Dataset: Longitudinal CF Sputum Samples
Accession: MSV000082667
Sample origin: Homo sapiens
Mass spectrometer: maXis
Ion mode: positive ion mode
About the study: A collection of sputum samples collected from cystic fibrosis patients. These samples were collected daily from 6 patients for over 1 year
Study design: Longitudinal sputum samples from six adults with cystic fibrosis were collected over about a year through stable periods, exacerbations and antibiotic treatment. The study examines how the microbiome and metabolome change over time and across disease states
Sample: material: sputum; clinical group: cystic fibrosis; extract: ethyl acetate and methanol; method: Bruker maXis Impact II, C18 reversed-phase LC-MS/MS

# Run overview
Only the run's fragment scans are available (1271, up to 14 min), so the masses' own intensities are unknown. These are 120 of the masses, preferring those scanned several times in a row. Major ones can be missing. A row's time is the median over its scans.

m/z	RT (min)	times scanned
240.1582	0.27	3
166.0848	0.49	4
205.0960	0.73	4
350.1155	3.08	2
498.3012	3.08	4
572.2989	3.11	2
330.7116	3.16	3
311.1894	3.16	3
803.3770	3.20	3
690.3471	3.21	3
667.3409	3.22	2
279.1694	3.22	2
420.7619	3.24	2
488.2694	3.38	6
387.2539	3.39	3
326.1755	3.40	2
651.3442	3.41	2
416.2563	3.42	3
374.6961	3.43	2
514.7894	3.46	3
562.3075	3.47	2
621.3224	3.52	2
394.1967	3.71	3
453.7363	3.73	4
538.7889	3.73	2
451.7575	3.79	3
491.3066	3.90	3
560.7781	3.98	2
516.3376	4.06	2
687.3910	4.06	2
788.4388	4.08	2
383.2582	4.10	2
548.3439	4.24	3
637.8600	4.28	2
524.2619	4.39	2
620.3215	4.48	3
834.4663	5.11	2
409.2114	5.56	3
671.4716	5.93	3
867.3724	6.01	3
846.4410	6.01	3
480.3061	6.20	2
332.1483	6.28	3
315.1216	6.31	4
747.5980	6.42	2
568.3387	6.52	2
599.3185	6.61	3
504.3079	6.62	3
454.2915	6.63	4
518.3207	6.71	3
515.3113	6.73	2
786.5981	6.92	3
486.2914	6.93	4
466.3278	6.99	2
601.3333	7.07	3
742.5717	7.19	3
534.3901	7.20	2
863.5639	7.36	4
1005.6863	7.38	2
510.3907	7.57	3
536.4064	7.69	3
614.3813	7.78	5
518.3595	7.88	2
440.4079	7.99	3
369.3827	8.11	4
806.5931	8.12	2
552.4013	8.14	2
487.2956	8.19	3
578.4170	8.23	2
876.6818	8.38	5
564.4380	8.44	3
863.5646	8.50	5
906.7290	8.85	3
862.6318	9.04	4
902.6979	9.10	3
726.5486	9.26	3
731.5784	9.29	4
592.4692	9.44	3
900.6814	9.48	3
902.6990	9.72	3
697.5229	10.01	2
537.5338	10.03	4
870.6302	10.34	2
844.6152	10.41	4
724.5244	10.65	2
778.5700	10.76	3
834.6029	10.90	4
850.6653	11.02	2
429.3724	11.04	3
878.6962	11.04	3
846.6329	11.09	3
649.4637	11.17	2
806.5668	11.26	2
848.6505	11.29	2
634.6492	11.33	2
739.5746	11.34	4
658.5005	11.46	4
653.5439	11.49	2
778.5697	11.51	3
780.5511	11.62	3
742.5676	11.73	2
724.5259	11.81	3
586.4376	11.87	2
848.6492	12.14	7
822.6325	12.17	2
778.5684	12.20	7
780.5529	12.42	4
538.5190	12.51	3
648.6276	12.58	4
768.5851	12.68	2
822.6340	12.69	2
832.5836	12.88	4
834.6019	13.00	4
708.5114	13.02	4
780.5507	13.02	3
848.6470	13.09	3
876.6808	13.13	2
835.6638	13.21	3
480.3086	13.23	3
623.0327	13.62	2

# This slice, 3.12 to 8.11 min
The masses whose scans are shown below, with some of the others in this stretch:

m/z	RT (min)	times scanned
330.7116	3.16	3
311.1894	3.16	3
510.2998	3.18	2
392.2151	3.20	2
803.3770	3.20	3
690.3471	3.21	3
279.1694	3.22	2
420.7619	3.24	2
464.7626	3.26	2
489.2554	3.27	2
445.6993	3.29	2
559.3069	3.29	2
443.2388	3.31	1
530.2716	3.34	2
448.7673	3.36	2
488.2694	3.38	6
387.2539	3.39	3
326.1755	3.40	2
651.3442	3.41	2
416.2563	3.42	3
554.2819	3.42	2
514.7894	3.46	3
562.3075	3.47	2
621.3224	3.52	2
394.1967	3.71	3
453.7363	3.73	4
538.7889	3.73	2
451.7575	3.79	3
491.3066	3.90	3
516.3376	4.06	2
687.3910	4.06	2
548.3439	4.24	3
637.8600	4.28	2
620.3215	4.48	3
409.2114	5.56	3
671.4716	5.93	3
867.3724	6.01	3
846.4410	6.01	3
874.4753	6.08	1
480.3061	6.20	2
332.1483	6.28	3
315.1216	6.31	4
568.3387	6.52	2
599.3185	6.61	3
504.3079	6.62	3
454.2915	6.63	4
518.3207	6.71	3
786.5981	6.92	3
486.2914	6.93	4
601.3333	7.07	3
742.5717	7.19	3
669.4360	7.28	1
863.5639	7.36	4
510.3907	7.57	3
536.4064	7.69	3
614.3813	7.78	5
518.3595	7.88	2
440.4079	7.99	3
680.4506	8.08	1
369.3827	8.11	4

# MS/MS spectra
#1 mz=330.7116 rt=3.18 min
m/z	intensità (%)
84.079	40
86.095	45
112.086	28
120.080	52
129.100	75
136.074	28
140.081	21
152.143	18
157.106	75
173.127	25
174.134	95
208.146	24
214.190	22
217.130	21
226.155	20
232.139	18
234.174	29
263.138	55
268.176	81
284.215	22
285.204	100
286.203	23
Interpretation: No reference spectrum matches. No confident formula. By mass alone: 120.080 C8H10N+, 86.095 C5H12N+. Often a marker: 120.080 (phenylalanine immonium), 86.095 (leucine or isoleucine immonium); isomers are possible.

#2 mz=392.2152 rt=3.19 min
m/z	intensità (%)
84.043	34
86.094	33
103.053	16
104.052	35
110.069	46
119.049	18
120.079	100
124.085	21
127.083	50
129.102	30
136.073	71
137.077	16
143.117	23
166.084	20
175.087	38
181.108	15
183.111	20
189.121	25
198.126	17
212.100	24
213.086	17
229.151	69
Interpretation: Likely formula C20H29N3O5 ([M+H]+, ion C20H30N3O5+). This scan alone may not settle the call. Confidence 0.75.
Chance of each structure for C20H29N3O5 [M+H]+:
15% Tyr-Pro-Ile, CCC(C)C(NC(=O)C1CCCN1C(=O)C(N)Cc1ccc(O)cc1)C(=O)O
8% Tyr-Pro-Leu, CC(C)CC(NC(=O)C1CCCN1C(=O)C(N)Cc1ccc(O)cc1)C(=O)O
77% none of these
Peaks:
84.043 = C4H6NO+
86.094 = C5H12N+
103.053 = C8H7+
119.049 = C8H7O+
120.079 = C8H10N+
124.085 = C6H10N3+
136.073 = C8H10NO+
143.117 = C7H15N2O+
166.084 = C9H12NO2+
181.108 = C10H15NO2+•
183.111 = C9H15N2O2+
189.121 = C8H17N2O3+
198.126 = C14H16N+ (C6H14N2O5 lost)
212.100 = C9H14N3O3+ (C11H16O2 lost)
213.086 = C9H13N2O4+ (C11H17NO lost)
229.151 = C11H21N2O3+ (C9H9NO2 lost)

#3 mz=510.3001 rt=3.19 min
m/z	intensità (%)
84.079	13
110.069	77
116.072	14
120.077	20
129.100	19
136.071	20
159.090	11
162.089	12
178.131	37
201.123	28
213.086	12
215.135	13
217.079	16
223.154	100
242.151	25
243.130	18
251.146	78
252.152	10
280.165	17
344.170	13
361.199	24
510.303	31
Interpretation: Likely formula C23H39N7O6 ([M+H]+, ion C23H40N7O6+). Confidence 0.85.
Peaks:
110.069 = C5H8N3+
136.071 = C3H10N3O3+
159.090 = C10H11N2+
178.131 = C10H16N3+
201.123 = C12H15N3+•
223.154 = C11H19N4O+
242.151 = C16H20NO+
344.170 = C19H24N2O4+•
510.303 = C23H40N7O6+ (precursor)

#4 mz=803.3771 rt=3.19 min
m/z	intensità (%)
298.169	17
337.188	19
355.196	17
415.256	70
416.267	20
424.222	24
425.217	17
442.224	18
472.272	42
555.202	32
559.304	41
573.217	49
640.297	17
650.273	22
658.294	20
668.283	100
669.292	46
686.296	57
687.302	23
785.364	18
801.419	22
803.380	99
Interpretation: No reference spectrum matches. No confident formula. Mass differences fit H2O to 785.364.

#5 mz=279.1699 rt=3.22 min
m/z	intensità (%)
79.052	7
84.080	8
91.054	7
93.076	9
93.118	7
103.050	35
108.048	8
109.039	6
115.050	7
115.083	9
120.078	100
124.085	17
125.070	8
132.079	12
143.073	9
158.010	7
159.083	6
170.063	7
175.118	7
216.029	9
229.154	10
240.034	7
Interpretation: Likely formula C15H22N2O3 ([M+H]+, ion C15H23N2O3+). Confidence 0.87. Likely class: Carboxylic acids and derivatives.
Peaks:
84.080 = C5H10N+ (C10H13NO3 lost)
91.054 = C7H7+ (C8H16N2O3 lost)
109.039 = C5H5N2O+ (C10H18O2 lost)
115.050 = C4H7N2O2+ (C11H16O lost)
125.070 = C6H9N2O+ (C9H14O2 lost)
132.079 = C9H10N+ (C6H13NO3 lost)
229.154 = C11H21N2O3+ (C4H2 lost)

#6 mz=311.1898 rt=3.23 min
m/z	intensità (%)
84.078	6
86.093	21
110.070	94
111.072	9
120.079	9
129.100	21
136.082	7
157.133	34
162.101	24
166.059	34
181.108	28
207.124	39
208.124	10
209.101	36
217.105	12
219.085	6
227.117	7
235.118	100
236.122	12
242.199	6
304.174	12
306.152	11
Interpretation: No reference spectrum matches. No confident formula. By mass alone: 157.133 C8H17N2O+, 120.079 C8H10N+, 110.070 C5H8N3+. Often a marker: 110.070 (histidine immonium); isomers are possible.

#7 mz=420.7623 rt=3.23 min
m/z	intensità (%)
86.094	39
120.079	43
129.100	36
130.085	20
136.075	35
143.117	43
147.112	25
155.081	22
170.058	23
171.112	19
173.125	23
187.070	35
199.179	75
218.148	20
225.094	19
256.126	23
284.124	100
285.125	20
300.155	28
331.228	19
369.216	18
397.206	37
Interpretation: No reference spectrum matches. No confident formula. By mass alone: 143.117 C7H15N2O+, 136.075 C8H10NO+, 120.079 C8H10N+. Often a marker: 136.075 (tyrosine immonium), 120.079 (phenylalanine immonium); isomers are possible.

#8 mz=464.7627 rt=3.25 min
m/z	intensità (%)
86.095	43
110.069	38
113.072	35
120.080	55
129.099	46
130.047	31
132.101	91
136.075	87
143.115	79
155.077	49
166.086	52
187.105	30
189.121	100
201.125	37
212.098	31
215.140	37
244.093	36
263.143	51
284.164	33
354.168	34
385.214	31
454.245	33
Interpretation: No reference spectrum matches. No confident formula. By mass alone: 136.075 C8H10NO+, 132.101 C6H14NO2+, 120.080 C8H10N+, 86.095 C5H12N+. Often a marker: 136.075 (tyrosine immonium), 120.080 (phenylalanine immonium), 86.095 (leucine or isoleucine immonium); isomers are possible.

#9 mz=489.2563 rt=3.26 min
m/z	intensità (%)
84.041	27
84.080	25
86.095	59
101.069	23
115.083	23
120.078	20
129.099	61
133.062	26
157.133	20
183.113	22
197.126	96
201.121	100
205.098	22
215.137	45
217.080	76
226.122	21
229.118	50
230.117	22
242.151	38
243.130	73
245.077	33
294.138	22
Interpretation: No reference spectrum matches. No confident formula. By mass alone: 101.069 C4H9N2O+, 86.095 C5H12N+, 84.080 C5H10N+. Often a marker: 86.095 (leucine or isoleucine immonium), 84.080 (lysine or pipecolate immonium); isomers are possible.

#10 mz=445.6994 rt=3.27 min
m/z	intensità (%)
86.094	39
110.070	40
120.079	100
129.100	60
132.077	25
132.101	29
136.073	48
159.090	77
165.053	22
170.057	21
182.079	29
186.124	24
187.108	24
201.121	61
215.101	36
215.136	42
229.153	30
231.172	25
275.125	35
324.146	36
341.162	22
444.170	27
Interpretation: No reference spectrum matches. No confident formula. By mass alone: 159.090 C10H11N2+, 132.101 C6H14NO2+. Often a marker: 159.090 (tryptophan immonium); isomers are possible.

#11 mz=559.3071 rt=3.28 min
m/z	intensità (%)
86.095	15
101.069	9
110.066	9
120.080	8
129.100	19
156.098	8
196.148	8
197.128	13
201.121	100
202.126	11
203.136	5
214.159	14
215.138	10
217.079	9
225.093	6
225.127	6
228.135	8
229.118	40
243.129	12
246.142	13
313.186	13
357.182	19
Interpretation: Best ion formula, uncertain: C24H43N6O9+. Confidence 0.75.
Peaks:
86.095 = C5H12N+
101.069 = C4H9N2O+
120.080 = C8H10N+
201.121 = C9H17N2O3+
203.136 = C9H19N2O3+
215.138 = C10H19N2O3+
217.079 = C8H13N2O5+
228.135 = C15H18NO+
229.118 = C11H13N6+
243.129 = C6H19N4O6+
246.142 = C10H20N3O4+

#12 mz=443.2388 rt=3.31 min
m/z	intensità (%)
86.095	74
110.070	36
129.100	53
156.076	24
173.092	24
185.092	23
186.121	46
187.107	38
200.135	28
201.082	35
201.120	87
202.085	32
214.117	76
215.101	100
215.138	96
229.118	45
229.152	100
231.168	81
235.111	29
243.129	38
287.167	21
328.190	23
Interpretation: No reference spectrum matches. No confident formula. By mass alone: 86.095 C5H12N+. Often a marker: 86.095 (leucine or isoleucine immonium); isomers are possible.

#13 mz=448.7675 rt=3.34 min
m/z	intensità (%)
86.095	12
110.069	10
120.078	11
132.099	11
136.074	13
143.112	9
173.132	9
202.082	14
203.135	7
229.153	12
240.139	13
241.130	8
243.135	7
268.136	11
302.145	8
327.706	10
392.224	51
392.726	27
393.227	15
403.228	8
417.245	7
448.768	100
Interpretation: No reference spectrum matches. No confident formula. By mass alone: 173.132 C13H17+, 86.095 C5H12N+. Often a marker: 86.095 (leucine or isoleucine immonium); isomers are possible.

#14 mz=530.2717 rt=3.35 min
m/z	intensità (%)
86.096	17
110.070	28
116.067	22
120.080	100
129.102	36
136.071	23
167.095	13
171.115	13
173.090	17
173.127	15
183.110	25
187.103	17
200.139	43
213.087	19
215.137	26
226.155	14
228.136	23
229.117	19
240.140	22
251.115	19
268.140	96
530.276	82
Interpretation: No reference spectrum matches. No confident formula. By mass alone: 171.115 C13H15+, 129.102 C6H13N2O+, 120.080 C8H10N+, 110.070 C5H8N3+, 86.096 C5H12N+. Often a marker: 120.080 (phenylalanine immonium), 110.070 (histidine immonium), 86.096 (leucine or isoleucine immonium); isomers are possible.

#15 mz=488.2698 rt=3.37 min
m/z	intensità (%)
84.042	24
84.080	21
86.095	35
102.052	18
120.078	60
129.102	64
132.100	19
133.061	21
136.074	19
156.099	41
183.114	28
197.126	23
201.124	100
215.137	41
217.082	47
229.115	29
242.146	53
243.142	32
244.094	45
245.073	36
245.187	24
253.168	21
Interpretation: Likely formula C21H37N5O8 ([M+H]+, ion C21H38N5O8+). Confidence 0.80.
Peaks:
84.080 = C5H10N+
86.095 = C5H12N+
132.100 = C6H14NO2+
136.074 = C8H10NO+
197.126 = C10H17N2O2+
201.124 = C12H15N3+•
215.137 = C10H19N2O3+
217.082 = C11H11N3O2+•
242.146 = C11H20N3O3+
243.142 = C10H19N4O3+
244.094 = C14H14NO3+
245.073 = C9H13N2O6+
245.187 = C17H25O+
253.168 = C17H21N2+

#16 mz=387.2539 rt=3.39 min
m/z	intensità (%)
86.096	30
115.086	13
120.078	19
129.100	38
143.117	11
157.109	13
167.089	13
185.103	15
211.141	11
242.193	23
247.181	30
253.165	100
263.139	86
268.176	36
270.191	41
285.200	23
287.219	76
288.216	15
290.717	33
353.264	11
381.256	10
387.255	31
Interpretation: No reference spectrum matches. No confident formula. Mass differences fit H2S to 353.264. By mass alone: 143.117 C7H15N2O+, 115.086 C5H11N2O+, 86.096 C5H12N+. Often a marker: 86.096 (leucine or isoleucine immonium); isomers are possible.

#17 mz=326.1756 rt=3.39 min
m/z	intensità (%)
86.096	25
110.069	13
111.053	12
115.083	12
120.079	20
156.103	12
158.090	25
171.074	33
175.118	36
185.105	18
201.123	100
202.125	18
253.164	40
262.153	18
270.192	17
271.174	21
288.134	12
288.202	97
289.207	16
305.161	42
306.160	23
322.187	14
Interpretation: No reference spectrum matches. No confident formula. By mass alone: 171.074 C7H11N2O3+, 158.090 C6H12N3O2+, 120.079 C8H10N+, 86.096 C5H12N+. Often a marker: 120.079 (phenylalanine immonium), 86.096 (leucine or isoleucine immonium); isomers are possible.

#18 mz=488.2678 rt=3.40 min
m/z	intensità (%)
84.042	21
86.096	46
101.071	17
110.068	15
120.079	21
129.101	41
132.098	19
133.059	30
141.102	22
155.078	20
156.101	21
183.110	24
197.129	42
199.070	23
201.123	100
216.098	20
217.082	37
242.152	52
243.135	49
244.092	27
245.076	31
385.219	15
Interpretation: Likely formula C21H37N5O8 ([M+H]+, ion C21H38N5O8+). Confidence 0.81.
Peaks:
86.096 = C5H12N+
101.071 = C4H9N2O+
120.079 = C8H10N+
129.101 = C6H13N2O+
133.059 = C4H9N2O3+
155.078 = C5H9N5O+•
156.101 = C8H14NO2+
183.110 = C7H13N5O+•
197.129 = C15H17+
199.070 = C8H11N2O4+
201.123 = C12H15N3+•
217.082 = C11H11N3O2+•
242.152 = C16H20NO+
243.135 = C16H19O2+
245.076 = C9H13N2O6+

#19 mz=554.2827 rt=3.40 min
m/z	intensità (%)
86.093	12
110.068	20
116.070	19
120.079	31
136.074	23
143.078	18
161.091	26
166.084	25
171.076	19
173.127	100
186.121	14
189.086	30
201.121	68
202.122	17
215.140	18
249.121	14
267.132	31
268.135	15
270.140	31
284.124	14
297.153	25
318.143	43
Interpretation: Likely formula C25H39N5O9 ([M+H]+, ion C25H40N5O9+). Confidence 0.78.
Peaks:
116.070 = C5H10NO2+
120.079 = C8H10N+
136.074 = C8H10NO+
161.091 = C6H13N2O3+
166.084 = C9H12NO2+
171.076 = C7H11N2O3+
173.127 = C8H17N2O2+
186.121 = C8H16N3O2+
189.086 = C7H13N2O4+
201.121 = C9H17N2O3+
215.140 = C15H19O+
249.121 = C13H17N2O3+
267.132 = C13H19N2O4+
284.124 = C17H18NO3+

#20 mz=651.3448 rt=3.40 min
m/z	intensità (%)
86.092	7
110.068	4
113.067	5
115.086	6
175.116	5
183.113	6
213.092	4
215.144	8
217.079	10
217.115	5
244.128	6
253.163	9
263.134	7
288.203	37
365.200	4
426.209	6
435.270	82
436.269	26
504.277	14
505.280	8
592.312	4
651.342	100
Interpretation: Likely formula C29H46N8O9 ([M+H]+, ion C29H47N8O9+). This scan alone may not settle the call. Confidence 0.78.
Peaks:
115.086 = C5H11N2O+
217.079 = C8H13N2O5+
288.203 = C17H26N3O+
436.269 = C25H34N5O2+
504.277 = C25H38N5O6+ (C4H9N3O3 lost)
651.342 = C29H47N8O9+ (precursor)

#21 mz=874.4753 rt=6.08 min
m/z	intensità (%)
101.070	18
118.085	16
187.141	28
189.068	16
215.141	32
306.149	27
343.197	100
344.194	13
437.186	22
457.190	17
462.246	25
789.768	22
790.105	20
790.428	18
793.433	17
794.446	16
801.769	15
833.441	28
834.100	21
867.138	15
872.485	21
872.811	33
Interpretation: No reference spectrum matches. No confident formula. By mass alone: 118.085 C5H12NO2+, 101.070 C4H9N2O+.

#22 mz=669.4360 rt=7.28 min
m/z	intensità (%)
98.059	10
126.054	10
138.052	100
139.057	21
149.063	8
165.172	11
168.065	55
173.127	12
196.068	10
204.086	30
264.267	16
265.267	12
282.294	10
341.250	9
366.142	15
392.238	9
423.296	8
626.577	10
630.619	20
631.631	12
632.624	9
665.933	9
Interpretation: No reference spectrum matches. No confident formula. By mass alone: 126.054 C6H8NO2+.

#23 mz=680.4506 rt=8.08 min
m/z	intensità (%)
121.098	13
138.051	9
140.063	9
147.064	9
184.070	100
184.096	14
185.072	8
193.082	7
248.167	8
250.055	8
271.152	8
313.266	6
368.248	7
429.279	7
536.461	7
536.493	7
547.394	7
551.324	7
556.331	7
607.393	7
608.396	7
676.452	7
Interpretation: Best ion formula, uncertain: C34H67NO10P+.

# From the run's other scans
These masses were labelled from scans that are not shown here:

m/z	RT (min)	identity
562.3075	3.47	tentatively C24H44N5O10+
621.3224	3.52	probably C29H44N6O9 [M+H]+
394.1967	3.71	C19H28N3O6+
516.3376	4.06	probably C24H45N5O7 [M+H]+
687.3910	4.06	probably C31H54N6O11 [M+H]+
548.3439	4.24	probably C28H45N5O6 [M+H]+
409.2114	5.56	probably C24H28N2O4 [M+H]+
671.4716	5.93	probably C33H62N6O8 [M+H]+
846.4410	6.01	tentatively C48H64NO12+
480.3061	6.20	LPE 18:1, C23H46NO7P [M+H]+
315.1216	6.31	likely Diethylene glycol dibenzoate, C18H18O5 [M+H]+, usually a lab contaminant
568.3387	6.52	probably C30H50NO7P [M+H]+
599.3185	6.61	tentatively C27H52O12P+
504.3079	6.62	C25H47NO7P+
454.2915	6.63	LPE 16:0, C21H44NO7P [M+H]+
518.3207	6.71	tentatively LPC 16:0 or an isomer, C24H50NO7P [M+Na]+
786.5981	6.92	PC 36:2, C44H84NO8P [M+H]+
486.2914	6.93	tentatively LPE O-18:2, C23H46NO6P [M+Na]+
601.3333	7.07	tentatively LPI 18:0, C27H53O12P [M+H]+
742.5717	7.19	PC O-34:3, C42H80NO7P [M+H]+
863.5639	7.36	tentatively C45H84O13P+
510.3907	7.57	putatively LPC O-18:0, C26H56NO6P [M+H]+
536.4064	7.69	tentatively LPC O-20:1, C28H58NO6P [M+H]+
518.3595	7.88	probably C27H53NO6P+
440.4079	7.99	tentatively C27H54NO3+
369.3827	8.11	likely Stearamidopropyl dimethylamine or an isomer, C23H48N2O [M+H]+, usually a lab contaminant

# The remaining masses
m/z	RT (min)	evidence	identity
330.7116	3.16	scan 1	not assigned
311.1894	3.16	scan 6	not assigned
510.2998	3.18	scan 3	probably C23H39N7O6 [M+H]+
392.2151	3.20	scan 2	probably C20H29N3O5 [M+H]+
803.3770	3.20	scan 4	not assigned
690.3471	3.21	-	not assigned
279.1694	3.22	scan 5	probably C15H22N2O3 [M+H]+
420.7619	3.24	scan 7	not assigned
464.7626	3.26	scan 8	not assigned
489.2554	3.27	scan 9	not assigned
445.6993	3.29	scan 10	not assigned
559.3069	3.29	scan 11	tentatively C24H43N6O9+
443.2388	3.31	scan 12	not assigned
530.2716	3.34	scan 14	not assigned
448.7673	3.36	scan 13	not assigned
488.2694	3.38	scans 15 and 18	probably C21H37N5O8 [M+H]+
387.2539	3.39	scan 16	not assigned
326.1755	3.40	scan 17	not assigned
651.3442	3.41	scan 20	probably C29H46N8O9 [M+H]+
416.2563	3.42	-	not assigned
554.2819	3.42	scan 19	probably C25H39N5O9 [M+H]+
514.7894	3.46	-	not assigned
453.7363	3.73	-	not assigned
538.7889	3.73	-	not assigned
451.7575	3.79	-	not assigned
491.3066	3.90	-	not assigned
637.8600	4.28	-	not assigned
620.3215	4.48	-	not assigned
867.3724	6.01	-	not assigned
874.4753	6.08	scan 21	not assigned
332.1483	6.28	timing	probably [M+NH4]+ of the molecule that gives 315.1216 (likely Diethylene glycol dibenzoate), usually a lab contaminant
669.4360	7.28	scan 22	not assigned
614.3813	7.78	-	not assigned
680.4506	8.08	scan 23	tentatively C34H67NO10P+

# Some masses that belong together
- At 6.31 min, 2 masses probably come from one molecule, likely Diethylene glycol dibenzoate (C18H18O5), usually a lab contaminant: 315.1216 [M+H]+ and 332.1483 [M+NH4]+.